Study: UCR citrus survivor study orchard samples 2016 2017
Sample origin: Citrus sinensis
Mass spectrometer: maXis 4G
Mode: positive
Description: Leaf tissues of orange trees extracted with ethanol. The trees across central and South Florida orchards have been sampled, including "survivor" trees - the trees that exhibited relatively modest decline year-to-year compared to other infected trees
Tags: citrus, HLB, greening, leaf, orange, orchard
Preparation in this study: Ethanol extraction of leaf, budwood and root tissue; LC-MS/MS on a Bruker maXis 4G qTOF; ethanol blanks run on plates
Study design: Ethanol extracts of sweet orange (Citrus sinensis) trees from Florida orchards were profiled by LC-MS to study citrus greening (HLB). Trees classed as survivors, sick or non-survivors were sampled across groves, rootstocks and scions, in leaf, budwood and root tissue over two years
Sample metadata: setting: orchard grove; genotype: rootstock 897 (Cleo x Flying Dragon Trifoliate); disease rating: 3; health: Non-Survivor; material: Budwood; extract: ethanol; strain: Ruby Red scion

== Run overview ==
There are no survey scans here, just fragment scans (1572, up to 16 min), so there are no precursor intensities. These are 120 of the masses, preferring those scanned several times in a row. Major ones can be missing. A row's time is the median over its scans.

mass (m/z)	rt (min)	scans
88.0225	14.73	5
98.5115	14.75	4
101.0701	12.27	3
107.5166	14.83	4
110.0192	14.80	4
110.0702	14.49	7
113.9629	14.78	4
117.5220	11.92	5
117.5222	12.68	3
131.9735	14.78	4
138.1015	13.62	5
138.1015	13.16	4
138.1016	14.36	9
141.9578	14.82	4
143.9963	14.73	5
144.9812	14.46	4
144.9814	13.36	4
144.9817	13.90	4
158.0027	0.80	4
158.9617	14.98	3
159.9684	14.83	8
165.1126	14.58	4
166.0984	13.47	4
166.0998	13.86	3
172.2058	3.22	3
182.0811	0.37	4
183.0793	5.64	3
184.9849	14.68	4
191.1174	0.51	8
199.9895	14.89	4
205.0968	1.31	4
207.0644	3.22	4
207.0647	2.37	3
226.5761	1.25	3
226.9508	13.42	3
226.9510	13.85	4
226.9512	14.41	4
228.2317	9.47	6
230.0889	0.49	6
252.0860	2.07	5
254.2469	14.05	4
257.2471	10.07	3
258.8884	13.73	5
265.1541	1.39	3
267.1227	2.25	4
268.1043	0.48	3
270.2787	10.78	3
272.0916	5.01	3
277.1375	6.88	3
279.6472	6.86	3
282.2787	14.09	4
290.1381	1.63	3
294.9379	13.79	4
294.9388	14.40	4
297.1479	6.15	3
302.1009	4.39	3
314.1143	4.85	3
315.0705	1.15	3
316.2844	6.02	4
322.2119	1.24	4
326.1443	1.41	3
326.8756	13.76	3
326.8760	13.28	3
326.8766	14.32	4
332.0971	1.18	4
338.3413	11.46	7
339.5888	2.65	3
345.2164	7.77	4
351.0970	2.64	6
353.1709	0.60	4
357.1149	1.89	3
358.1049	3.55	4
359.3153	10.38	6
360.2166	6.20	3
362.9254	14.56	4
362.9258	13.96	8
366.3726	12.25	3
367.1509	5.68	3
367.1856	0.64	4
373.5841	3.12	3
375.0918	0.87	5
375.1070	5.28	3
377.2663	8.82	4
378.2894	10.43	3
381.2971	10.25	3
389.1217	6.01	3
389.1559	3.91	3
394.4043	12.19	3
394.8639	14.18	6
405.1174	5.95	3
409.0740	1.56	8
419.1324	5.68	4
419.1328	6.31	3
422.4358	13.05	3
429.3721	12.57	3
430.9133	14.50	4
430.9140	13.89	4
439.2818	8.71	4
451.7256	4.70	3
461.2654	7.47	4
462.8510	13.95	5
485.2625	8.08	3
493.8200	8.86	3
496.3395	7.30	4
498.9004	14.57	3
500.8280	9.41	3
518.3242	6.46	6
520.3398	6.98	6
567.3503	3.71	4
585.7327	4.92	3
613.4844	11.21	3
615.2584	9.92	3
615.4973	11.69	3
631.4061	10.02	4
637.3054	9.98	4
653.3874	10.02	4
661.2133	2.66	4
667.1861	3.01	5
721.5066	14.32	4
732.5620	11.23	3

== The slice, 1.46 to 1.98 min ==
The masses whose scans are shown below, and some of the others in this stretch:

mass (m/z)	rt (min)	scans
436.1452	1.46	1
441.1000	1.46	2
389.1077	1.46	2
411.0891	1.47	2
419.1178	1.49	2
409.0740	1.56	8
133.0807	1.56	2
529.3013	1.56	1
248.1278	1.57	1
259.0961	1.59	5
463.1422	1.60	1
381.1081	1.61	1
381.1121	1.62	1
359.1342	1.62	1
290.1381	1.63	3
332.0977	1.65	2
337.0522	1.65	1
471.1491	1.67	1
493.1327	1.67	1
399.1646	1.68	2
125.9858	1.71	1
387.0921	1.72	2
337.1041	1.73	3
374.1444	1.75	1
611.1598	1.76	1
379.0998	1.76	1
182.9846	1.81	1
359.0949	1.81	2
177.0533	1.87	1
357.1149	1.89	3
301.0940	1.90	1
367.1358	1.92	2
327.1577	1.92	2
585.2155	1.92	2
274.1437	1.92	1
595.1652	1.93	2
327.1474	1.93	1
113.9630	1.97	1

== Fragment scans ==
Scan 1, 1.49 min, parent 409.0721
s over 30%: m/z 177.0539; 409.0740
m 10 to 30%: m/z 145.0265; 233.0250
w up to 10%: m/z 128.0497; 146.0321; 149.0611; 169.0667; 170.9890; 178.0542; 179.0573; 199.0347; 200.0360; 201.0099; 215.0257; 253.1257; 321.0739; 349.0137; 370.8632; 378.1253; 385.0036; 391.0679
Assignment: Likely O-Feruloylgalactaric acid, COc1cc(C=CC(=O)OC(C(=O)O)C(O)C(O)C(O)C(=O)O)ccc1O (C16H18O11, [M+Na]+). Confidence 0.80. Likely class: Organooxygen compounds. A better scan would help confirm this.
Possible structures for C16H18O11 [M+Na]+ (probability):
  O-Feruloylgalactaric acid, COc1cc(C=CC(=O)OC(C(=O)O)C(O)C(O)C(O)C(=O)O)ccc1O (80%)
  not listed (20%)

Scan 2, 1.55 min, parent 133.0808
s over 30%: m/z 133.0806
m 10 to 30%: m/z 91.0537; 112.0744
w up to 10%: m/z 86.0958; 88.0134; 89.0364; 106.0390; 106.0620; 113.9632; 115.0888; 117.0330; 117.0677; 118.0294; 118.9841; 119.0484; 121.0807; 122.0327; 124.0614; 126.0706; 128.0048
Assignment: No confident formula. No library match.

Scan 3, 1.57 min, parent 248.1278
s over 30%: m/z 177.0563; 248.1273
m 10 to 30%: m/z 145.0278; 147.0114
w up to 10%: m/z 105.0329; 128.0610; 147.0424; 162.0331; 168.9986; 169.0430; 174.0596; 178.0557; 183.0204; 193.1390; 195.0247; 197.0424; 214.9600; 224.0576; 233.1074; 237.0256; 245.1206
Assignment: Assigned ions: 147.0424 C9H7O2+, 145.0278 C9H5O2+, 105.0329 C7H5O+. Best ion formula, uncertain: C14H18NO3+.

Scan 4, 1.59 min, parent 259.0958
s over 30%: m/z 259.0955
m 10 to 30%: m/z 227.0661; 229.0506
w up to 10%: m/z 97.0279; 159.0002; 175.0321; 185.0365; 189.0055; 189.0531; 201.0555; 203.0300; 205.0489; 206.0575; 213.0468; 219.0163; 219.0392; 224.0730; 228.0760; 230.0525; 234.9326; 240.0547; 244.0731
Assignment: Likely formula C15H14O4 ([M+H]+, ion C15H15O4+).

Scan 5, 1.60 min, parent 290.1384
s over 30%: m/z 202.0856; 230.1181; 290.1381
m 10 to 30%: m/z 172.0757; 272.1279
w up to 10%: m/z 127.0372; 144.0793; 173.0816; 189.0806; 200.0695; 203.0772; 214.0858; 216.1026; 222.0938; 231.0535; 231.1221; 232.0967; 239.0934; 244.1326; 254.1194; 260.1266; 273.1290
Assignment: Assigned ions: 272.1279 C16H18NO3+, 230.1181 C14H16NO2+, 202.0856 C12H12NO2+, 172.0757 C11H10NO+. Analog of Dubinidine (COc1c2c(nc3ccccc13)OC(C(C)(O)CO)C2); mass difference +14.0157, +CH2. Likely C16H19NO4, observed as [M+H]+. Treat the relationship as a lead only.

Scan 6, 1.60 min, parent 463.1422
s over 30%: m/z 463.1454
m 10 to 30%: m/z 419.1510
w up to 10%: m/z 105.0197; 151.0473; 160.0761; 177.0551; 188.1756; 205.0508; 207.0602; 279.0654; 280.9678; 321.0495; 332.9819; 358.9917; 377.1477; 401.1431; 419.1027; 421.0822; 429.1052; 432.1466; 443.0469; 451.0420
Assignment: Neutral losses: CO2 to 419.1510. No confident formula. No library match.

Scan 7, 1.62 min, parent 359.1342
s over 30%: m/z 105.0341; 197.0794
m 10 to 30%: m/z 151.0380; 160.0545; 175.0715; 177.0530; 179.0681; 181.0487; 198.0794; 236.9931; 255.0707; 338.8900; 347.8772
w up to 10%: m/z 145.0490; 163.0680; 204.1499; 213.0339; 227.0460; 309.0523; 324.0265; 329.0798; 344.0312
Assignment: Neutral losses: C6H10O5 to 197.0794, C6H12O6 to 179.0681. Fragment formulas: 197.0794 C10H13O4+, 177.0530 C10H9O3+, 151.0380 C8H7O3+, 105.0341 C7H5O+. Best ion formula, uncertain: C16H23O9+. Confidence 0.79.
Possible structures (probability):
  loganic acid, CC1C(O)CC2C(C(=O)O)=COC(OC3OC(CO)C(O)C(O)C3O)C21 as [M+H-H2O]+ (9%)
  O=C(OCC(O)COC1OC(CO)C(O)C(O)C1O)c1ccccc1 as [M+H]+ (5%)
  Tarennoside, O=CC1=COC(OC2OC(CO)C(O)C(O)C2O)C2C(CO)=CCC12 as [M+H]+ (4%)
  not listed (82%)

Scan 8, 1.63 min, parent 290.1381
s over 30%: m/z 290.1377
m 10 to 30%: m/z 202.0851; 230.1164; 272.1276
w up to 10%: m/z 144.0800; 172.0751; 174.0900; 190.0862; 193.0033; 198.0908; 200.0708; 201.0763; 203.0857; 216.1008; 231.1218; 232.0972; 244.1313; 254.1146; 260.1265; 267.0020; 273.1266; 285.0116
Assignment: Assigned ions: 272.1276 C16H18NO3+, 230.1164 C14H16NO2+, 202.0851 C12H12NO2+. Likely formula C16H19NO4 ([M+H]+, ion C16H20NO4+). Confidence 0.97. Likely class: Quinolines and derivatives.

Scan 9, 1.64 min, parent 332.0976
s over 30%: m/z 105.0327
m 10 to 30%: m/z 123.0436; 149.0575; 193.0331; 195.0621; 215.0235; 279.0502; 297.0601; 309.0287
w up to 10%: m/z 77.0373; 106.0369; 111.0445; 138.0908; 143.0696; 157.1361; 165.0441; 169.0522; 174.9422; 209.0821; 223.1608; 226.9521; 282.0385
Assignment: Neutral losses: H2O + NH3 to 297.0601. Assigned product ions: 297.0601 C13H13O8+, 123.0436 C7H7O2+, 105.0327 C7H5O+. Best ion formula, uncertain: C13H18NO9+. Confidence 0.58.

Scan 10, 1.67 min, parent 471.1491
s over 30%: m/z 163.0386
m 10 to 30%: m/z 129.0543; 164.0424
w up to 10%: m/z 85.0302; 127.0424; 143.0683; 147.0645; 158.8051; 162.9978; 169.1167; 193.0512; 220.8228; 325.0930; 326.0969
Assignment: Peaks explained: 325.0930 C15H17O8+, 163.0386 C9H7O3+, 147.0645 C6H11O4+, 129.0543 C6H9O3+. Best ion formula, uncertain: C21H27O12+. Confidence 0.73.

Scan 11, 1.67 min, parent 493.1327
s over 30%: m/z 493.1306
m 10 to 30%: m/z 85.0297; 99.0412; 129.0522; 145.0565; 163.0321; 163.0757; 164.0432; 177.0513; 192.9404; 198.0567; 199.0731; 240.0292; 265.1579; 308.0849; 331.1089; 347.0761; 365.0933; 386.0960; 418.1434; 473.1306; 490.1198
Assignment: Neutral losses: C6H10O4 to 347.0761. Composition C21H26NaO12+; not identified further. A better scan would help confirm this.

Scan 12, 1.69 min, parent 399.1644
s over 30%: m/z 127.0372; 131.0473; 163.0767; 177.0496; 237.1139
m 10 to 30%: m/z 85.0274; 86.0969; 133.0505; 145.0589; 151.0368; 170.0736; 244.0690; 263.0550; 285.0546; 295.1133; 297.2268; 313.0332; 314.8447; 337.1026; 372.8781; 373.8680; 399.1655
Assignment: Fragments with one fitting formula: 145.0589 C5H9N2O3+, 86.0969 C5H12N+. No confident formula. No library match.

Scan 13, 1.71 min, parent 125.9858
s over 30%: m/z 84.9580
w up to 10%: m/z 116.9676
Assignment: Likely inorganic or metal-containing ion. Confidence 0.80.

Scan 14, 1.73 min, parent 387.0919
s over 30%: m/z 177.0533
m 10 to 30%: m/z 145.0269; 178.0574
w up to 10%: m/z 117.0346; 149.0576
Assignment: Likely formula C16H18O11 ([M+H]+, ion C16H19O11+). A better scan would help confirm this. Confidence 0.92.

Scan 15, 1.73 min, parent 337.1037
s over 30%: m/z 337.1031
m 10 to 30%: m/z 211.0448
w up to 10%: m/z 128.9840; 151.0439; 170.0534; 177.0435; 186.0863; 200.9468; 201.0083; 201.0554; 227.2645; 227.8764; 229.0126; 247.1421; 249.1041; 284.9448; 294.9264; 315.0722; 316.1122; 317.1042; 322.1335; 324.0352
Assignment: Best ion formula, uncertain: C18H18NaO5+. A better scan would help confirm this.

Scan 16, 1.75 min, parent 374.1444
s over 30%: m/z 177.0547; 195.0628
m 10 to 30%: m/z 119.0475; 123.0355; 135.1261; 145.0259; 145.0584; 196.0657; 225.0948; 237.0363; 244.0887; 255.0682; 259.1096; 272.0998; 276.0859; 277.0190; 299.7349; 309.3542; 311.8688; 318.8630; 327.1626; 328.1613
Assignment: Peaks explained: 276.0859 C14H14NO5+, 225.0948 C8H17O7+, 195.0628 C10H11O4+, 177.0547 C10H9O3+. Likely formula C16H20O9 ([M+NH4]+, ion C16H24NO9+). Confidence 0.78.
Possible structures for C16H20O9 [M+NH4]+ (probability):
  Feruloyl Hexoside, COc1cc(C=CC(=O)OC2OC(CO)C(O)C(O)C2O)ccc1O (14%)
  not listed (86%)

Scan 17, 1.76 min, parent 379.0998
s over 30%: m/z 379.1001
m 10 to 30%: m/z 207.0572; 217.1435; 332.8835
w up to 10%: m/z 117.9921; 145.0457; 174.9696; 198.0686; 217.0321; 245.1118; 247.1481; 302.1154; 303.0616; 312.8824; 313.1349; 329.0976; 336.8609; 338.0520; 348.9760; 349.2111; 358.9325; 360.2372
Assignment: Appears at about the same time as scan 16, and together they fit one molecule, C16H20O9, as [M+NH4]+ there and [M+Na]+ here. That would make the ion C16H20NaO9+.

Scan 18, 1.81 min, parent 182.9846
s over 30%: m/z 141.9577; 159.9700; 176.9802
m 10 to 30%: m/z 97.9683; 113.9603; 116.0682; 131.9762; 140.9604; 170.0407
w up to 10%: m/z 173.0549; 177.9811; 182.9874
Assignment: Likely inorganic or metal-containing ion. Confidence 0.80.

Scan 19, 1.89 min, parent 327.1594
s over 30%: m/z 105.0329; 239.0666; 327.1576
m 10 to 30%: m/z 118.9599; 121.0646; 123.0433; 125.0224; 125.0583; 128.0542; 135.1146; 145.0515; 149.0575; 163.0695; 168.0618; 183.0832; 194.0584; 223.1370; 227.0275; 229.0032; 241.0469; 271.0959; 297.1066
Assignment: Neutral losses: C4H8 to 271.0959. Composition C20H23O4+; not identified further. Some main peaks are unassigned, so the spectrum may be mixed.

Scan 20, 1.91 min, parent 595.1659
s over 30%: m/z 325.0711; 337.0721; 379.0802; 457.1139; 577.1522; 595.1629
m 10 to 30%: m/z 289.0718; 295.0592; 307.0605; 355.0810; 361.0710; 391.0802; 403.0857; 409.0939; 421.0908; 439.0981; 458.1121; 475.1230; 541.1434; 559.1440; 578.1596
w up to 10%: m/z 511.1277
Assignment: Peaks explained: 577.1522 C27H29O14+, 337.0721 C19H13O6+, 325.0711 C18H13O6+. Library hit: Vicenin 2; C27H30O15; [M+H]+; C1(O)C(c2c(O)c(C3OC(CO)C(O)C(O)C3O)c(O)c3c(=O)cc(-c4ccc(O)cc4)oc23)OC(CO)C(O)C1O. Compound class: Phenylpropanoids and polyketides > Flavonoids.

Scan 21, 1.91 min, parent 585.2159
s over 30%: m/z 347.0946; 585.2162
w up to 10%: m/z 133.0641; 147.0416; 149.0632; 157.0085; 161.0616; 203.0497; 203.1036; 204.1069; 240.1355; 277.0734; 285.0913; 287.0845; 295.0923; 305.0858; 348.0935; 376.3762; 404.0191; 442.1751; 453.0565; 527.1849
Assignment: Assigned ions: 277.0734 C7H17O11+, 203.1036 C11H16NaO2+, 133.0641 C9H9O+. Best ion formula, uncertain: C25H38NaO14+. Confidence 0.70.

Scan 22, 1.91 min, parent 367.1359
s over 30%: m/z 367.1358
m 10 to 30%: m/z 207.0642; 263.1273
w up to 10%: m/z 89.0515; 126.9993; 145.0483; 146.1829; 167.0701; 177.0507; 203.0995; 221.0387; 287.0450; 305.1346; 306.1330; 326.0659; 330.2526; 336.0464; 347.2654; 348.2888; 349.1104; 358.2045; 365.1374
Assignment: Best ion formula, uncertain: C16H24NaO8+. A better scan would help confirm this.

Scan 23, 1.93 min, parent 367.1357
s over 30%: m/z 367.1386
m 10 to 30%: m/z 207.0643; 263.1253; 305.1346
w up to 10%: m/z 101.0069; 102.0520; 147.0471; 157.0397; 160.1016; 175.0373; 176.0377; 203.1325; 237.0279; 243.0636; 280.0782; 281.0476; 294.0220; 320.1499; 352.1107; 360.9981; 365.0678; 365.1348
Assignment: Best ion formula, uncertain: C16H24NaO8+. A better scan would help confirm this.

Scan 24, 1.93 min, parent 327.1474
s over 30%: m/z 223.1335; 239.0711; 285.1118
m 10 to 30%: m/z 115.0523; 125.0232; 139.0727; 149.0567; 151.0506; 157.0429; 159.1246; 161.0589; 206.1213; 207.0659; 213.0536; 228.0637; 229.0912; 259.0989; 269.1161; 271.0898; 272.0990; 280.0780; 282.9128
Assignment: No confident formula. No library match.

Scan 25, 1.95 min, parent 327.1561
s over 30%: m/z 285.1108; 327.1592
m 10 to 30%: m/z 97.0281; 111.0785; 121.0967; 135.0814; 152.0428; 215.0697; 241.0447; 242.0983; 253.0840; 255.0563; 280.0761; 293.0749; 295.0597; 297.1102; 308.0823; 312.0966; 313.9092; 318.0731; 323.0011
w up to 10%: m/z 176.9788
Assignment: Composition C20H23O4+; not identified further. A better scan would help confirm this.

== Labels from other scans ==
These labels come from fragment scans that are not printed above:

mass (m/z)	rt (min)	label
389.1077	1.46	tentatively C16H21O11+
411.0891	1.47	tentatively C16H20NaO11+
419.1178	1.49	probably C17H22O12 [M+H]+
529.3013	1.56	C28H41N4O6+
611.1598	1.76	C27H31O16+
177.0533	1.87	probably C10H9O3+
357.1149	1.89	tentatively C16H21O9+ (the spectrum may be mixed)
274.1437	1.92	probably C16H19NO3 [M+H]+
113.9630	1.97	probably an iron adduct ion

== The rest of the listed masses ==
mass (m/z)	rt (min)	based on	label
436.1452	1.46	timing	probably [M+NH4]+ of the molecule that gives 419.1178 (C17H22O12)
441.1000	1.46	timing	probably [M+Na]+ of the molecule that gives 419.1178 (C17H22O12)
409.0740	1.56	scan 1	likely O-Feruloylgalactaric acid, C16H18O11 [M+Na]+
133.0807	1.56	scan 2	unassigned
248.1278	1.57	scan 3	tentatively C14H18NO3+
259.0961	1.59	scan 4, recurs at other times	probably C15H14O4 [M+H]+ (perhaps background, or a peak's tail)
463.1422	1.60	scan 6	unassigned
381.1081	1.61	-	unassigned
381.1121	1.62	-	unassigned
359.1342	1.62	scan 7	tentatively C16H23O9+
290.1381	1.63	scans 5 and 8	probably C16H19NO4 [M+H]+
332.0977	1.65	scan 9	tentatively C13H18NO9+
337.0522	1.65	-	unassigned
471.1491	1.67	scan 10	tentatively C21H27O12+
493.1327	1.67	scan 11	probably C21H26NaO12+
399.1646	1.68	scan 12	unassigned
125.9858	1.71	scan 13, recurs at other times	probably an inorganic or metal-containing ion (perhaps background, or a peak's tail)
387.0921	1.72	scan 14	probably C16H18O11 [M+H]+
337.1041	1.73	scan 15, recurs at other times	tentatively C18H18NaO5+ (perhaps background, or a peak's tail)
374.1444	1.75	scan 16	probably C16H20O9 [M+NH4]+
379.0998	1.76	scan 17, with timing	probably [M+Na]+ of the molecule that gives 374.1444 (C16H20O9)
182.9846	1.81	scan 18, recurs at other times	probably an inorganic or metal-containing ion (perhaps background, or a peak's tail)
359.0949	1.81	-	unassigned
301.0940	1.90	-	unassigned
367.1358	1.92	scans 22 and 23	tentatively C16H24NaO8+
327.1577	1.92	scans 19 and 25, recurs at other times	probably C20H23O4+ (the spectrum may be mixed) (perhaps background, or a peak's tail)
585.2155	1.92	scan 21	tentatively C25H38NaO14+
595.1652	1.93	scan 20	putatively Vicenin 2, C27H30O15 [M+H]+
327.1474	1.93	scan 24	unassigned

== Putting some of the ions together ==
- At 1.49 min, 3 masses probably come from one molecule, C17H22O12: 419.1178 [M+H]+, 441.1000 [M+Na]+ and 436.1452 [M+NH4]+.
- At 1.75 min, 2 masses probably come from one molecule, C16H20O9: 374.1444 [M+NH4]+ and 379.0998 [M+Na]+.